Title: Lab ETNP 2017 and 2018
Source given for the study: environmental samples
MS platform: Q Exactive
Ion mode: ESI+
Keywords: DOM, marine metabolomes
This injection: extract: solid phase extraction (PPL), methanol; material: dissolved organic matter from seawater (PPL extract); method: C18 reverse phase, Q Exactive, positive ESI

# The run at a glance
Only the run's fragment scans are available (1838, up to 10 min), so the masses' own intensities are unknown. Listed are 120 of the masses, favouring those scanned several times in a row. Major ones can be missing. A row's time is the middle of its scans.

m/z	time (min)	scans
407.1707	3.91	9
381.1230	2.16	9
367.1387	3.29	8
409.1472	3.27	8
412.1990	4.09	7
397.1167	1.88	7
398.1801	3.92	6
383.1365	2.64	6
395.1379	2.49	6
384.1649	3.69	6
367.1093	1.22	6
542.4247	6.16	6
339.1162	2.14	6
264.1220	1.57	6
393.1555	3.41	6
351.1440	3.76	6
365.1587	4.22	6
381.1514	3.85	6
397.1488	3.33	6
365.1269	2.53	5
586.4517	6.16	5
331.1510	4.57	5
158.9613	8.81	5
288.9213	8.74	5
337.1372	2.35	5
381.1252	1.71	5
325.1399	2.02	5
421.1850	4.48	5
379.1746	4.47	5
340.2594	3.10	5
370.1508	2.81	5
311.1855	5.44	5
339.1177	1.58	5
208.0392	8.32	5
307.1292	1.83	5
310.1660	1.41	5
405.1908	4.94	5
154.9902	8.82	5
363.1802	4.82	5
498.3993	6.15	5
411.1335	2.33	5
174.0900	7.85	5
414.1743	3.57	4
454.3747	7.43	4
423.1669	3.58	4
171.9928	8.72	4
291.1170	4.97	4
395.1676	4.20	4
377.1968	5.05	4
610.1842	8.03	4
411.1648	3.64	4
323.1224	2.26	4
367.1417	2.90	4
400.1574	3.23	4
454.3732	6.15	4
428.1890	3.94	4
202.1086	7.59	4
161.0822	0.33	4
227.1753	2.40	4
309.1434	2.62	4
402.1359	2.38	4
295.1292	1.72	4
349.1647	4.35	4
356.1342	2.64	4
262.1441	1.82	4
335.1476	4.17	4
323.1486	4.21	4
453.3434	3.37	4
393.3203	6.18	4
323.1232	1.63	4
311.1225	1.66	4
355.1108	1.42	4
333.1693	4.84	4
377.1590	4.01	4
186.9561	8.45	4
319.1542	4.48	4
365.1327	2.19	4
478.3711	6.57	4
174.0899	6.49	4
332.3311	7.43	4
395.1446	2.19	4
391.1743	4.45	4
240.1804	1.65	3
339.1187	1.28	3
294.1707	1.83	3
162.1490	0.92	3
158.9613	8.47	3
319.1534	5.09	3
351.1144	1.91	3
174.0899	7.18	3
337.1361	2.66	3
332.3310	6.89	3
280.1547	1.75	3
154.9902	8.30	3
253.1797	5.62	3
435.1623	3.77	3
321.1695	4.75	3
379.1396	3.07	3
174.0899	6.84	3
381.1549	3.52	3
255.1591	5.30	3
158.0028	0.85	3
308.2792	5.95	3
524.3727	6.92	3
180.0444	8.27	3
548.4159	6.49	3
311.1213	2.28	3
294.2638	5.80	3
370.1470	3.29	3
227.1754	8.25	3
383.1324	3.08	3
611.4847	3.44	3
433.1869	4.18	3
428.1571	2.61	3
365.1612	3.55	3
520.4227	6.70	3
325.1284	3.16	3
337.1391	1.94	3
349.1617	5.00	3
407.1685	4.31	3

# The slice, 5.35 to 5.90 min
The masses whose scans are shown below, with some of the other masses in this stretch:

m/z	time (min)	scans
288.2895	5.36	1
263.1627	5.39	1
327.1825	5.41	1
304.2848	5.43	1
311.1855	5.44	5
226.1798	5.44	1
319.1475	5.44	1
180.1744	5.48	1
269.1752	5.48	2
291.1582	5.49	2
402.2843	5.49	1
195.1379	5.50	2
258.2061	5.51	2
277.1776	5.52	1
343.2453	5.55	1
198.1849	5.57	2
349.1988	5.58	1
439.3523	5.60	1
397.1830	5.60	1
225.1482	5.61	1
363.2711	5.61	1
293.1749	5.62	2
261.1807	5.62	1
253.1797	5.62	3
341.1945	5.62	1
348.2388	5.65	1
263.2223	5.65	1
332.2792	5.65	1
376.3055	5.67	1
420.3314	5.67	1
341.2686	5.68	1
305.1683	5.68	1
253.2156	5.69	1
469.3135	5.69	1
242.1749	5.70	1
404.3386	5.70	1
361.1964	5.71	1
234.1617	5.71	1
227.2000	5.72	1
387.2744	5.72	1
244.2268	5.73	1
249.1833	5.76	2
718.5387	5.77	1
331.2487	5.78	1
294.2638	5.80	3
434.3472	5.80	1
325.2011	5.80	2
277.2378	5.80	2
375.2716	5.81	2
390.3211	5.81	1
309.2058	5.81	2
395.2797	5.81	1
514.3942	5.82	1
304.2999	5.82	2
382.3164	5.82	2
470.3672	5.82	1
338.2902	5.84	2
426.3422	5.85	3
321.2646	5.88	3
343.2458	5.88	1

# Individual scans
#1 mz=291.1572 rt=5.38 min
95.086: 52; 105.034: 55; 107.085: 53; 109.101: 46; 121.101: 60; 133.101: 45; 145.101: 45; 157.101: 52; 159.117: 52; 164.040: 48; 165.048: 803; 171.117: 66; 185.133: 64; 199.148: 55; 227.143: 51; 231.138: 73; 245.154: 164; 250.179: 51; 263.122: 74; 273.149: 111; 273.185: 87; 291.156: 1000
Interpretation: Fragments with one fitting formula: 159.117 C12H15+, 157.101 C12H13+, 145.101 C11H13+, 133.101 C10H13+, 121.101 C9H13+, 109.101 C8H13+, 107.085 C8H11+, 95.086 C7H11+.

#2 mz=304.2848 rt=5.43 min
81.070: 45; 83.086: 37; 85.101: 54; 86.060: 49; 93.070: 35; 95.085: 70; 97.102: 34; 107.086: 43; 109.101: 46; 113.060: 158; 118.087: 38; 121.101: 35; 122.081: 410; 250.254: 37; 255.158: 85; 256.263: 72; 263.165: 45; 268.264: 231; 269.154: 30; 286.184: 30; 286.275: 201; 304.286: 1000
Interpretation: Likely formula C17H37NO3 ([M+H]+, ion C17H38NO3+). Confidence 0.74.
Candidates for C17H37NO3 [M+H]+, with the chance of each:
  N,N-bis(2-hydroxyethyl)tridecan-1-amine oxide, CCCCCCCCCCCCC[N+]([O-])(CCO)CCO, p=13%
  not listed, p=87%
Annotated peaks:
  304.286 C17H38NO3+ (precursor)
  286.275 C17H36NO2+ (loss of H2O)
  268.264 C17H34NO+ (loss of 2 H2O)
  256.263 C16H34NO+ (loss of CH4O2)
  250.254 C17H32N+ (loss of 3 H2O)
  122.081 C4H12NO3+ (loss of C13H26)
  121.101 C9H13+
  118.087 C5H12NO2+ (loss of C12H26O)
  113.060 C6H9O2+
  109.101 C8H13+
  107.086 C8H11+
  97.102 C7H13+
  95.085 C7H11+
  93.070 C7H9+
  86.060 C4H8NO+
  85.101 C6H13+
  83.086 C6H11+
  81.070 C6H9+

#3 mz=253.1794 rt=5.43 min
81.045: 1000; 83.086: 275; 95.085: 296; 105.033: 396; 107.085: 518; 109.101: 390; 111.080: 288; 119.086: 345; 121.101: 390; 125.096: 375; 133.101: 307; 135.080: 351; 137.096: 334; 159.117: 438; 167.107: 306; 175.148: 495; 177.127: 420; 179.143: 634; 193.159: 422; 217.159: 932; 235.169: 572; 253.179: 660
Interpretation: Likely formula C15H24O3 ([M+H]+, ion C15H25O3+). Confidence 0.83.
Candidates for C15H24O3 [M+H]+, with the chance of each:
  7-methylidene-10-oxo-4-propan-2-ylundec-5-enoic acid, C=C(C=CC(CCC(=O)O)C(C)C)CCC(C)=O, p=6%
  tricinonoic acid, C=C(C=CC(CCC(C)=O)C(C)C)CCC(=O)O, p=4%
  not listed, p=90%
Annotated peaks:
  253.179 C15H25O3+ (precursor)
  235.169 C15H23O2+ (loss of H2O)
  217.159 C15H21O+ (loss of 2 H2O)
  193.159 C13H21O+ (loss of C2H4O2)
  179.143 C12H19O+ (loss of C3H6O2)
  177.127 C12H17O+ (loss of C3H8O2)
  175.148 C13H19+ (loss of C2H6O3)
  167.107 C10H15O2+ (loss of C5H10O)
  159.117 C12H15+
  137.096 C9H13O+ (loss of C6H12O2)
  135.080 C9H11O+ (loss of C6H14O2)
  133.101 C10H13+ (loss of C5H12O3)
  125.096 C8H13O+ (loss of C7H12O2)
  121.101 C9H13+ (loss of C6H12O3)
  119.086 C9H11+ (loss of C6H14O3)
  111.080 C7H11O+ (loss of C8H14O2)
  109.101 C8H13+ (loss of C7H12O3)
  107.085 C8H11+ (loss of C7H14O3)
  105.033 C7H5O+
  95.085 C7H11+ (loss of C8H14O3)
  83.086 C6H11+ (loss of C9H14O3)

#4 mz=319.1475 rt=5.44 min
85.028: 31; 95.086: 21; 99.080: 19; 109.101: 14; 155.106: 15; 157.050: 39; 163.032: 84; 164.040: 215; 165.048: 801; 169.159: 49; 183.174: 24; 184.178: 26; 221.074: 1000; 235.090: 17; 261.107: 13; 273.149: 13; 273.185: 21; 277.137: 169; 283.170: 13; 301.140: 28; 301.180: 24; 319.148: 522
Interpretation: Ion formula probably C17H23N2O2S+. Confidence 0.62.
Annotated peaks:
  319.148 C17H23N2O2S+ (precursor)
  277.137 C15H21N2OS+ (loss of C2H2O)
  221.074 C11H13N2OS+ (loss of C6H10O)
  165.048 C8H9N2S+ (loss of C9H14O2)
  164.040 C8H8N2S+•
  163.032 C8H7N2S+ (loss of C9H16O2)

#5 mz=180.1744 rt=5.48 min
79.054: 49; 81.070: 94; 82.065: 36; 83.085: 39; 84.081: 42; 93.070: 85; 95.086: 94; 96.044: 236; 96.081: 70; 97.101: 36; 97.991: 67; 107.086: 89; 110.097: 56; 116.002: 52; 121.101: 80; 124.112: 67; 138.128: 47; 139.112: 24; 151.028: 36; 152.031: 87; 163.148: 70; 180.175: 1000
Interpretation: Composition C12H22N+; not identified further. May be an in-source fragment. Confidence 0.99.
Annotated peaks:
  180.175 C12H22N+ (precursor)
  163.148 C12H19+ (loss of NH3)
  138.128 C9H16N+ (loss of C3H6)
  124.112 C8H14N+ (loss of C4H8)
  121.101 C9H13+ (loss of C3H9N)
  110.097 C7H12N+ (loss of C5H10)
  107.086 C8H11+ (loss of C4H11N)
  97.101 C7H13+ (loss of C5H9N)
  96.081 C6H10N+ (loss of C6H12)
  95.086 C7H11+ (loss of C5H11N)
  93.070 C7H9+ (loss of C5H13N)
  84.081 C5H10N+ (loss of C7H12)
  83.085 C6H11+ (loss of C6H11N)
  82.065 C5H8N+ (loss of C7H14)
  81.070 C6H9+ (loss of C6H13N)
  79.054 C6H7+ (loss of C6H15N)

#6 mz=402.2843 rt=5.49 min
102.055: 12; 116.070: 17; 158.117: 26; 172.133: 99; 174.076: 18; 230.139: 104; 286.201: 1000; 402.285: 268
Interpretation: Ion formula probably C21H40NO6+. Confidence 0.79.
Annotated peaks:
  402.285 C21H40NO6+ (precursor)
  286.201 C15H28NO4+ (loss of C6H12O2)
  230.139 C11H20NO4+ (loss of C10H20O2)
  172.133 C9H18NO2+

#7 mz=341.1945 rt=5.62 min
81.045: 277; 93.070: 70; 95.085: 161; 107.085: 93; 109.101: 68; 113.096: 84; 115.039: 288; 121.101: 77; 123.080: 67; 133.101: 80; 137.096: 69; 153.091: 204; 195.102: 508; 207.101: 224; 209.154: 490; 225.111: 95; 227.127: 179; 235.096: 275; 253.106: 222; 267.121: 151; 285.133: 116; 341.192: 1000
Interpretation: Formula candidates: C18H29O6+, score 0.09. Losses from the precursor: C4H8 to 285.133, C5H8O4 to 209.154. Fragments with one fitting formula: 137.096 C9H13O+, 133.101 C10H13+, 123.080 C8H11O+, 121.101 C9H13+, 115.039 C5H7O3+, 109.101 C8H13+, 107.085 C8H11+, 95.085 C7H11+, 93.070 C7H9+, 81.045 C4H5N2+.

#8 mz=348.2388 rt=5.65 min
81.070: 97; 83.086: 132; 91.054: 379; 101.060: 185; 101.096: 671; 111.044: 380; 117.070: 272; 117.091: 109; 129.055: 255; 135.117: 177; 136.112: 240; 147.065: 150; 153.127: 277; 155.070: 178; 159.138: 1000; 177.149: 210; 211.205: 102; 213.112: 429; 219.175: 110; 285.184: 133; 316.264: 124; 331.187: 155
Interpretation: Formula candidates: C17H34NO6+, score 0.33. Fragments with one fitting formula: 159.138 C9H19O2+, 153.127 C10H17O+, 136.112 C9H14N+, 135.117 C10H15+, 129.055 C6H9O3+, 117.091 C6H13O2+, 117.070 C9H9+, 111.044 C6H7O2+, 101.096 C6H13O+, 101.060 C5H9O2+, 91.054 C7H7+, 83.086 C6H11+, 81.070 C6H9+.

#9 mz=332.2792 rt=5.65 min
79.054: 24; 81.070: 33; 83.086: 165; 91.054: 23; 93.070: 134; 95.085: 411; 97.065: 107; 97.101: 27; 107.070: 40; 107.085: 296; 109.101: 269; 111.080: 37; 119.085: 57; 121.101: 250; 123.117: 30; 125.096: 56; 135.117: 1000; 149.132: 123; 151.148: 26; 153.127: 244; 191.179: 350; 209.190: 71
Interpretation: Likely formula C18H34O4 ([M+NH4]+, ion C18H38NO4+). Confidence 0.89.
Candidates for C18H34O4 [M+NH4]+, with the chance of each:
  CC(C)CC(C)(C#CC(C)(CC(C)C)OCCO)OCCO, p=29%
  not listed, p=71%
Annotated peaks:
  153.127 C10H17O+
  149.132 C11H17+
  135.117 C10H15+
  125.096 C8H13O+
  121.101 C9H13+
  119.085 C9H11+
  109.101 C8H13+
  107.085 C8H11+
  97.065 C6H9O+
  95.085 C7H11+
  93.070 C7H9+
  83.086 C6H11+

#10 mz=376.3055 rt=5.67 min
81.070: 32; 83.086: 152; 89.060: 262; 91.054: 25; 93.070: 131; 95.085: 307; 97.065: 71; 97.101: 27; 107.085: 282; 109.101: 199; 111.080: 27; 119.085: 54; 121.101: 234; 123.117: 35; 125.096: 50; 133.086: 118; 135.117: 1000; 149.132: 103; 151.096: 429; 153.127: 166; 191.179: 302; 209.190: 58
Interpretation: Likely formula C20H38O5 ([M+NH4]+, ion C20H42NO5+). Confidence 0.89.
Annotated peaks:
  191.179 C14H23+
  153.127 C10H17O+
  151.096 C6H15O4+
  149.132 C11H17+
  135.117 C10H15+
  125.096 C8H13O+
  121.101 C9H13+
  119.085 C9H11+
  109.101 C8H13+
  107.085 C8H11+
  97.065 C6H9O+
  95.085 C7H11+
  93.070 C7H9+
  83.086 C6H11+

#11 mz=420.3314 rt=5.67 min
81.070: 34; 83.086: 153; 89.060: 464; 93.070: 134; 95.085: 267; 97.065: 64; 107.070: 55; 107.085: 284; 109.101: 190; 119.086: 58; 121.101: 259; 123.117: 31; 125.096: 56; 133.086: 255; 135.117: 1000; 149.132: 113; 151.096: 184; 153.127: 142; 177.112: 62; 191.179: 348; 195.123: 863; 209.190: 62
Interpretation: Likely formula C22H42O6 ([M+NH4]+, ion C22H46NO6+). Confidence 0.91.
Annotated peaks:
  209.190 C14H25O+
  195.123 C8H19O5+
  191.179 C14H23+
  153.127 C10H17O+
  151.096 C6H15O4+
  149.132 C11H17+
  135.117 C10H15+
  125.096 C8H13O+
  121.101 C9H13+
  119.086 C9H11+
  109.101 C8H13+
  107.085 C8H11+
  107.070 C4H11O3+
  97.065 C6H9O+
  95.085 C7H11+
  93.070 C7H9+
  83.086 C6H11+

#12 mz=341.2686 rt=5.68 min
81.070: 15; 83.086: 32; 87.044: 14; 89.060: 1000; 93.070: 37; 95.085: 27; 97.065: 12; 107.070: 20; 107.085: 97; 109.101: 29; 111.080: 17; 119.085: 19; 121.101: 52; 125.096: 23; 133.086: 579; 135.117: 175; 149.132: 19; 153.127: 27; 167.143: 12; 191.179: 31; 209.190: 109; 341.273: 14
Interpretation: Comes out with scan 10, and the two masses fit one molecule, C20H38O5, as [M+NH4]+ there and [M+H-H2O]+ here. So this ion is probably C20H37O4+.
Annotated peaks:
  209.190 C14H25O+ (loss of C6H12O3)
  135.117 C10H15+
  121.101 C9H13+
  107.085 C8H11+

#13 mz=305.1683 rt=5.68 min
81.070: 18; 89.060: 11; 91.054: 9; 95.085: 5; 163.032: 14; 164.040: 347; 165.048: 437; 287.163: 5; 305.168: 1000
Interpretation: Formula candidates: C17H25N2OS+, score 0.63. If right, neutral C17H24N2OS, [M+H]+. Assuming C17H25N2OS+: fragment formulas: 165.048 C8H9N2S+, 81.070 C6H9+.

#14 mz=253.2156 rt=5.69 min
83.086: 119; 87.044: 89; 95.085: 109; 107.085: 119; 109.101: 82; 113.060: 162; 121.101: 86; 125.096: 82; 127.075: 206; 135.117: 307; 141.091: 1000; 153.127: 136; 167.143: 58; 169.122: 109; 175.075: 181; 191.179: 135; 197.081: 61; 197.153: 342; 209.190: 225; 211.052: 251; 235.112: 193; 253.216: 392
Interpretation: Composition C16H29O2+; not identified further. Confidence 0.98.
Annotated peaks:
  253.216 C16H29O2+ (precursor)
  209.190 C14H25O+ (loss of C2H4O)
  197.153 C12H21O2+ (loss of C4H8)
  191.179 C14H23+ (loss of C2H6O2)
  169.122 C10H17O2+ (loss of C6H12)
  167.143 C11H19O+ (loss of C5H10O)
  153.127 C10H17O+ (loss of C6H12O)
  141.091 C8H13O2+ (loss of C8H16)
  135.117 C10H15+ (loss of C6H14O2)
  127.075 C7H11O2+ (loss of C9H18)
  125.096 C8H13O+ (loss of C8H16O)
  121.101 C9H13+ (loss of C7H16O2)
  113.060 C6H9O2+ (loss of C10H20)
  109.101 C8H13+ (loss of C8H16O2)
  107.085 C8H11+ (loss of C8H18O2)
  95.085 C7H11+ (loss of C9H18O2)
  87.044 C4H7O2+ (loss of C12H22)
  83.086 C6H11+ (loss of C10H18O2)

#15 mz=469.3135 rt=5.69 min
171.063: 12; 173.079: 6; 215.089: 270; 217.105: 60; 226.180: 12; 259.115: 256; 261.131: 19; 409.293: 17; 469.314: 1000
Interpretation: Ion formula probably C24H46NaO7+. Confidence 0.59.
Annotated peaks:
  469.314 C24H46NaO7+ (precursor)
  409.293 C22H42NaO5+ (loss of C2H4O2)
  261.131 C10H22NaO6+
  259.115 C10H20NaO6+
  217.105 C8H18NaO5+
  215.089 C8H16NaO5+
  171.063 C6H12NaO4+

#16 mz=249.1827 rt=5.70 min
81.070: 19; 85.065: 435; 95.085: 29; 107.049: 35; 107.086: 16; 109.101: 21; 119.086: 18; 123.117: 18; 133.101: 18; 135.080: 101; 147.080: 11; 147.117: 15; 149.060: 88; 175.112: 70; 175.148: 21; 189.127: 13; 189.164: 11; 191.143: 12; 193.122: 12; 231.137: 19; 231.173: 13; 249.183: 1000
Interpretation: Likely formula C14H26O2 ([M+Na]+, ion C14H26NaO2+). Another ion of the same compound would help confirm this. Confidence 0.91.
Annotated peaks:
  249.183 C14H26NaO2+ (precursor)
  175.148 C13H19+
  133.101 C10H13+
  123.117 C9H15+ (loss of C5H11NaO2)
  119.086 C9H11+
  109.101 C8H13+ (loss of C6H13NaO2)
  95.085 C7H11+ (loss of C7H15NaO2)
  85.065 C5H9O+ (loss of C9H17NaO)
  81.070 C6H9+ (loss of C8H17NaO2)

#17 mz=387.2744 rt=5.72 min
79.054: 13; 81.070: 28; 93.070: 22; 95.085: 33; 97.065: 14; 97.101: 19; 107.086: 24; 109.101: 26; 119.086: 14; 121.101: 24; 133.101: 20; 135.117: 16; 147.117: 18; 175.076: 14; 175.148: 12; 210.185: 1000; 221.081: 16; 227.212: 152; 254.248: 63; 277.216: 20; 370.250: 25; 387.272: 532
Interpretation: Formula candidates: C22H35N4O2+, score 0.65. If right, neutral C22H34N4O2, [M+H]+. Assuming C22H35N4O2+: assigned product ions: 254.248 C16H32NO+, 227.212 C13H27N2O+, 210.185 C13H24NO+.

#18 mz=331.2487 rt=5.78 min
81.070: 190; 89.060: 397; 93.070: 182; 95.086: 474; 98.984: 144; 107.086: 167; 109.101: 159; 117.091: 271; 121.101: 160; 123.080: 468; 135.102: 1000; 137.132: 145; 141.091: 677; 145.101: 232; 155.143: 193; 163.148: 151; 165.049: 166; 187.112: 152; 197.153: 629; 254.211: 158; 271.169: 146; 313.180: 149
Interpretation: Ion formula probably C18H35O5+. Another ion of the same compound would help confirm this. Confidence 0.75.
Annotated peaks:
  197.153 C12H21O2+ (loss of C6H14O3)
  163.148 C12H19+
  155.143 C10H19O+ (loss of C8H16O4)
  145.101 C11H13+
  141.091 C8H13O2+ (loss of C10H22O3)
  137.132 C10H17+ (loss of C8H18O5)
  135.102 C6H15O3+ (loss of C12H20O2)
  123.080 C8H11O+
  121.101 C9H13+
  117.091 C6H13O2+
  109.101 C8H13+
  107.086 C8H11+
  95.086 C7H11+
  93.070 C7H9+
  81.070 C6H9+

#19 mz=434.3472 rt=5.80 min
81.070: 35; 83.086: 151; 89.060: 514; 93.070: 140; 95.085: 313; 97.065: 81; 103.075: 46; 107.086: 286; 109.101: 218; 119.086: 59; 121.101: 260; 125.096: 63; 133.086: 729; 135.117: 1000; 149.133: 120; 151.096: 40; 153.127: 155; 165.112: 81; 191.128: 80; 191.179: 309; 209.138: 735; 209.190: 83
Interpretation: Likely formula C23H44O6 ([M+NH4]+, ion C23H48NO6+). Confidence 0.82.
Annotated peaks:
  209.190 C14H25O+
  209.138 C9H21O5+
  191.179 C14H23+
  191.128 C9H19O4+
  165.112 C7H17O4+
  153.127 C10H17O+
  149.133 C11H17+
  135.117 C10H15+
  125.096 C8H13O+
  121.101 C9H13+
  119.086 C9H11+
  109.101 C8H13+
  107.086 C8H11+
  103.075 C5H11O2+
  97.065 C6H9O+
  95.085 C7H11+
  93.070 C7H9+
  83.086 C6H11+

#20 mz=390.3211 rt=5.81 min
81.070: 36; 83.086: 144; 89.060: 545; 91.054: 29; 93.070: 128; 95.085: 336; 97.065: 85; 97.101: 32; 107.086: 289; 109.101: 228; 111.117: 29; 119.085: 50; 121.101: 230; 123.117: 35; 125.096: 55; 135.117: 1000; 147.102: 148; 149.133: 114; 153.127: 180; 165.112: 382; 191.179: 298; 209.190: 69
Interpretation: Likely formula C21H40O5 ([M+NH4]+, ion C21H44NO5+). Confidence 0.90.
Annotated peaks:
  209.190 C14H25O+
  191.179 C14H23+
  165.112 C7H17O4+
  153.127 C10H17O+
  149.133 C11H17+
  147.102 C7H15O3+
  135.117 C10H15+
  125.096 C8H13O+
  121.101 C9H13+
  119.085 C9H11+
  109.101 C8H13+
  107.086 C8H11+
  97.065 C6H9O+
  95.085 C7H11+
  93.070 C7H9+
  83.086 C6H11+

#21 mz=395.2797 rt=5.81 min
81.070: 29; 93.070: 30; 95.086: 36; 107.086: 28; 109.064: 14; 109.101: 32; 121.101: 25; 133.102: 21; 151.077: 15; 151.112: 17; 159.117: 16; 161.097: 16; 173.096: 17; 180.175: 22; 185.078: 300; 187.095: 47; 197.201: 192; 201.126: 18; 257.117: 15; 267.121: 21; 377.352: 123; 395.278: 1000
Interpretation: Fragments with one fitting formula: 159.117 C12H15+, 133.102 C10H13+, 121.101 C9H13+, 109.101 C8H13+, 107.086 C8H11+, 95.086 C7H11+, 93.070 C7H9+, 81.070 C6H9+.

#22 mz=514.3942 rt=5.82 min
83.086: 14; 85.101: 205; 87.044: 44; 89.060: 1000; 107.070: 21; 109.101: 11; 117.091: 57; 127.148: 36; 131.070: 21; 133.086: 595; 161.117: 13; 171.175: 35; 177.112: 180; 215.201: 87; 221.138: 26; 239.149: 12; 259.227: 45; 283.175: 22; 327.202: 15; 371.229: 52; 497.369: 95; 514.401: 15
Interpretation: [M+NH4]+ of C25H52O9; best candidate, uncertain: CCCCCCCCCOCCOCCOCCOCCOCCOCCOCCOCCO. Confidence 0.65. Class: Organooxygen compounds.
Candidates for C25H52O9 [M+NH4]+, with the chance of each:
  CCCCCCCCCOCCOCCOCCOCCOCCOCCOCCOCCO, p=65%
  not listed, p=35%
Annotated peaks:
  514.401 C25H56NO9+ (precursor)
  497.369 C25H53O9+ (loss of NH3)
  371.229 C16H35O9+ (loss of C9H21N)
  259.227 C15H31O3+
  215.201 C13H27O2+
  177.112 C8H17O4+
  133.086 C6H13O3+
  117.091 C6H13O2+
  89.060 C4H9O2+
  87.044 C4H7O2+
  85.101 C6H13+

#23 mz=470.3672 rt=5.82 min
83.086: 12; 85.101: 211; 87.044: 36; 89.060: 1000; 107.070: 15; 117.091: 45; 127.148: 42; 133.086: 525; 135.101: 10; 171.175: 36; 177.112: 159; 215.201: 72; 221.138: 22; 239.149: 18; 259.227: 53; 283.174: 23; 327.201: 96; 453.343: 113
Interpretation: [M+NH4]+ of C23H48O8; best candidate, uncertain: CCCCCCCCCOCCOCCOCCOCCOCCOCCOCCO. Confidence 0.62.
Candidates for C23H48O8 [M+NH4]+, with the chance of each:
  CCCCCCCCCOCCOCCOCCOCCOCCOCCOCCO, p=62%
  not listed, p=38%
Annotated peaks:
  453.343 C23H49O8+ (loss of NH3)
  327.201 C14H31O8+ (loss of C9H21N)
  215.201 C13H27O2+
  177.112 C8H17O4+
  133.086 C6H13O3+
  127.148 C9H19+
  117.091 C6H13O2+
  89.060 C4H9O2+
  85.101 C6H13+

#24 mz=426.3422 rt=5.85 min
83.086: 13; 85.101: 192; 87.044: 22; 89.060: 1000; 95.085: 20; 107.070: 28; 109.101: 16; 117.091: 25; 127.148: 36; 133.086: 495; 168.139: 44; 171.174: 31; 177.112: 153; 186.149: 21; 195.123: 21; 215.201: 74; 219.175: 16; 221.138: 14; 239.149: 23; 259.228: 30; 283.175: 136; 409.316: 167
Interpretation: [M+NH4]+ of C21H44O7; best candidate, uncertain: CCCCCCCCCOCCOCCOCCOCCOCCOCCO. Confidence 0.66.
Candidates for C21H44O7 [M+NH4]+, with the chance of each:
  CCCCCCCCCOCCOCCOCCOCCOCCOCCO, p=66%
  not listed, p=34%
Annotated peaks:
  409.316 C21H45O7+ (loss of NH3)
  283.175 C12H27O7+ (loss of C9H21N)
  215.201 C13H27O2+
  177.112 C8H17O4+
  168.139 C10H18NO+
  133.086 C6H13O3+
  89.060 C4H9O2+
  85.101 C6H13+

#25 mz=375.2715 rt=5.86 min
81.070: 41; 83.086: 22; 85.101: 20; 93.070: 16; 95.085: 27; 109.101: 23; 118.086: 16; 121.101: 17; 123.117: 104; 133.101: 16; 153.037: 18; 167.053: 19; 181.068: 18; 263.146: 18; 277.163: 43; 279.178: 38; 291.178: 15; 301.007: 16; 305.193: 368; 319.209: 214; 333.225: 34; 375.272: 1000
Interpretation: Formula candidates: C24H39OS+, score 0.21. Losses from the precursor: C4H8 to 319.209. Fragments with one fitting formula: 123.117 C9H15+, 109.101 C8H13+, 95.085 C7H11+, 85.101 C6H13+, 83.086 C6H11+, 81.070 C6H9+.

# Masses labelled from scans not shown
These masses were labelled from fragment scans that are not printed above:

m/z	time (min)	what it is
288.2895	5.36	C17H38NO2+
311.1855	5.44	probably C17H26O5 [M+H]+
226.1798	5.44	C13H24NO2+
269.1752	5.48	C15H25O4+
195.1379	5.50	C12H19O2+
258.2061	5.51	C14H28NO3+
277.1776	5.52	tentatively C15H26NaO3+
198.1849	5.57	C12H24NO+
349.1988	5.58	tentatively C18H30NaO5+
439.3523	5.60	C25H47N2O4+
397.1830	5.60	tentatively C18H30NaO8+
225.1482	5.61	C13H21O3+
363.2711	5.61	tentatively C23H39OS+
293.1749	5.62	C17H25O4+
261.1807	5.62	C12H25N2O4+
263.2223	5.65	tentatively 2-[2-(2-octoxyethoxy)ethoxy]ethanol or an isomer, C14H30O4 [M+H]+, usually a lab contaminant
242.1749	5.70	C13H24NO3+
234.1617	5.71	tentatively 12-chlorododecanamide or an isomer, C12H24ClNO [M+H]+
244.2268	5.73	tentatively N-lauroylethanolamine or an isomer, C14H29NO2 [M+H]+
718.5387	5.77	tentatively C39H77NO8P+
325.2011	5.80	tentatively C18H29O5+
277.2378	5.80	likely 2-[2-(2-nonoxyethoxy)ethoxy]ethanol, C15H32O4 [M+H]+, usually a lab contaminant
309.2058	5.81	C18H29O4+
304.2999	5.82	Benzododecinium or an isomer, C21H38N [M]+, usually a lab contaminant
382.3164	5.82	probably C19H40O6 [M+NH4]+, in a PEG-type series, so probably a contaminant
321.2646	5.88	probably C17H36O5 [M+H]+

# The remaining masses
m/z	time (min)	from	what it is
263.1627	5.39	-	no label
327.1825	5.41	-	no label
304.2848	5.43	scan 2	probably C17H37NO3 [M+H]+
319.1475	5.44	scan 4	tentatively C17H23N2O2S+
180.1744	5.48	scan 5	C12H22N+
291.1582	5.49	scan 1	no label
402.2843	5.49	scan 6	tentatively C21H40NO6+
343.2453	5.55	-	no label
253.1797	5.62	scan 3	probably C15H24O3 [M+H]+
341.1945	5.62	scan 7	no label
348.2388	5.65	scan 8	no label
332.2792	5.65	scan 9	probably C18H34O4 [M+NH4]+
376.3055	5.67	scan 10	probably C20H38O5 [M+NH4]+
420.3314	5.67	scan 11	probably C22H42O6 [M+NH4]+
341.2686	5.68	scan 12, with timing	probably [M+H-H2O]+ of the molecule that gives 376.3055 (C20H38O5)
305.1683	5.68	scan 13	no label
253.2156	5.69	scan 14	C16H29O2+
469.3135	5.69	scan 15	tentatively C24H46NaO7+
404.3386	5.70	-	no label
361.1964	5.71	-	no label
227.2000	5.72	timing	probably [M+H-NH3]+ of the molecule that gives 244.2268 (tentatively N-lauroylethanolamine or an isomer)
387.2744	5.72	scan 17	no label
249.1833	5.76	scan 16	probably C14H26O2 [M+Na]+
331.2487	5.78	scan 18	tentatively C18H35O5+
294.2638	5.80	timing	probably [M+NH4]+ of the molecule that gives 277.2378 (likely 2-[2-(2-nonoxyethoxy)ethoxy]ethanol), usually a lab contaminant
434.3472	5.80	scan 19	probably C23H44O6 [M+NH4]+
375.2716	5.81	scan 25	no label
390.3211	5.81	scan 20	probably C21H40O5 [M+NH4]+
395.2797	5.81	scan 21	no label
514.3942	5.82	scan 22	tentatively CCCCCCCCCOCCOCCOCCOCCOCCOCCOCCOCCO, C25H52O9 [M+NH4]+, usually a lab contaminant
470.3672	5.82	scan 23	tentatively CCCCCCCCCOCCOCCOCCOCCOCCOCCOCCO, C23H48O8 [M+NH4]+, usually a lab contaminant
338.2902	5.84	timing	probably [M+NH4]+ of the molecule that gives 321.2646 (C17H36O5)
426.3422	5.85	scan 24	tentatively CCCCCCCCCOCCOCCOCCOCCOCCOCCO, C21H44O7 [M+NH4]+, usually a lab contaminant
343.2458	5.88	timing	probably [M+Na]+ of the molecule that gives 321.2646 (C17H36O5)

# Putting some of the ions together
- At 5.67 min, 2 masses probably come from one molecule, C20H38O5: 376.3055 [M+NH4]+ and 341.2686 [M+H-H2O]+.
- At 5.73 min, 2 masses probably come from one molecule, tentatively N-lauroylethanolamine or an isomer (C14H29NO2): 244.2268 [M+H]+ and 227.2000 [M+H-NH3]+.
- At 5.80 min, 2 masses probably come from one molecule, likely 2-[2-(2-nonoxyethoxy)ethoxy]ethanol (C15H32O4), usually a lab contaminant: 277.2378 [M+H]+ and 294.2638 [M+NH4]+.
- At 5.88 min, 3 masses probably come from one molecule, C17H36O5: 321.2646 [M+H]+, 343.2458 [M+Na]+ and 338.2902 [M+NH4]+.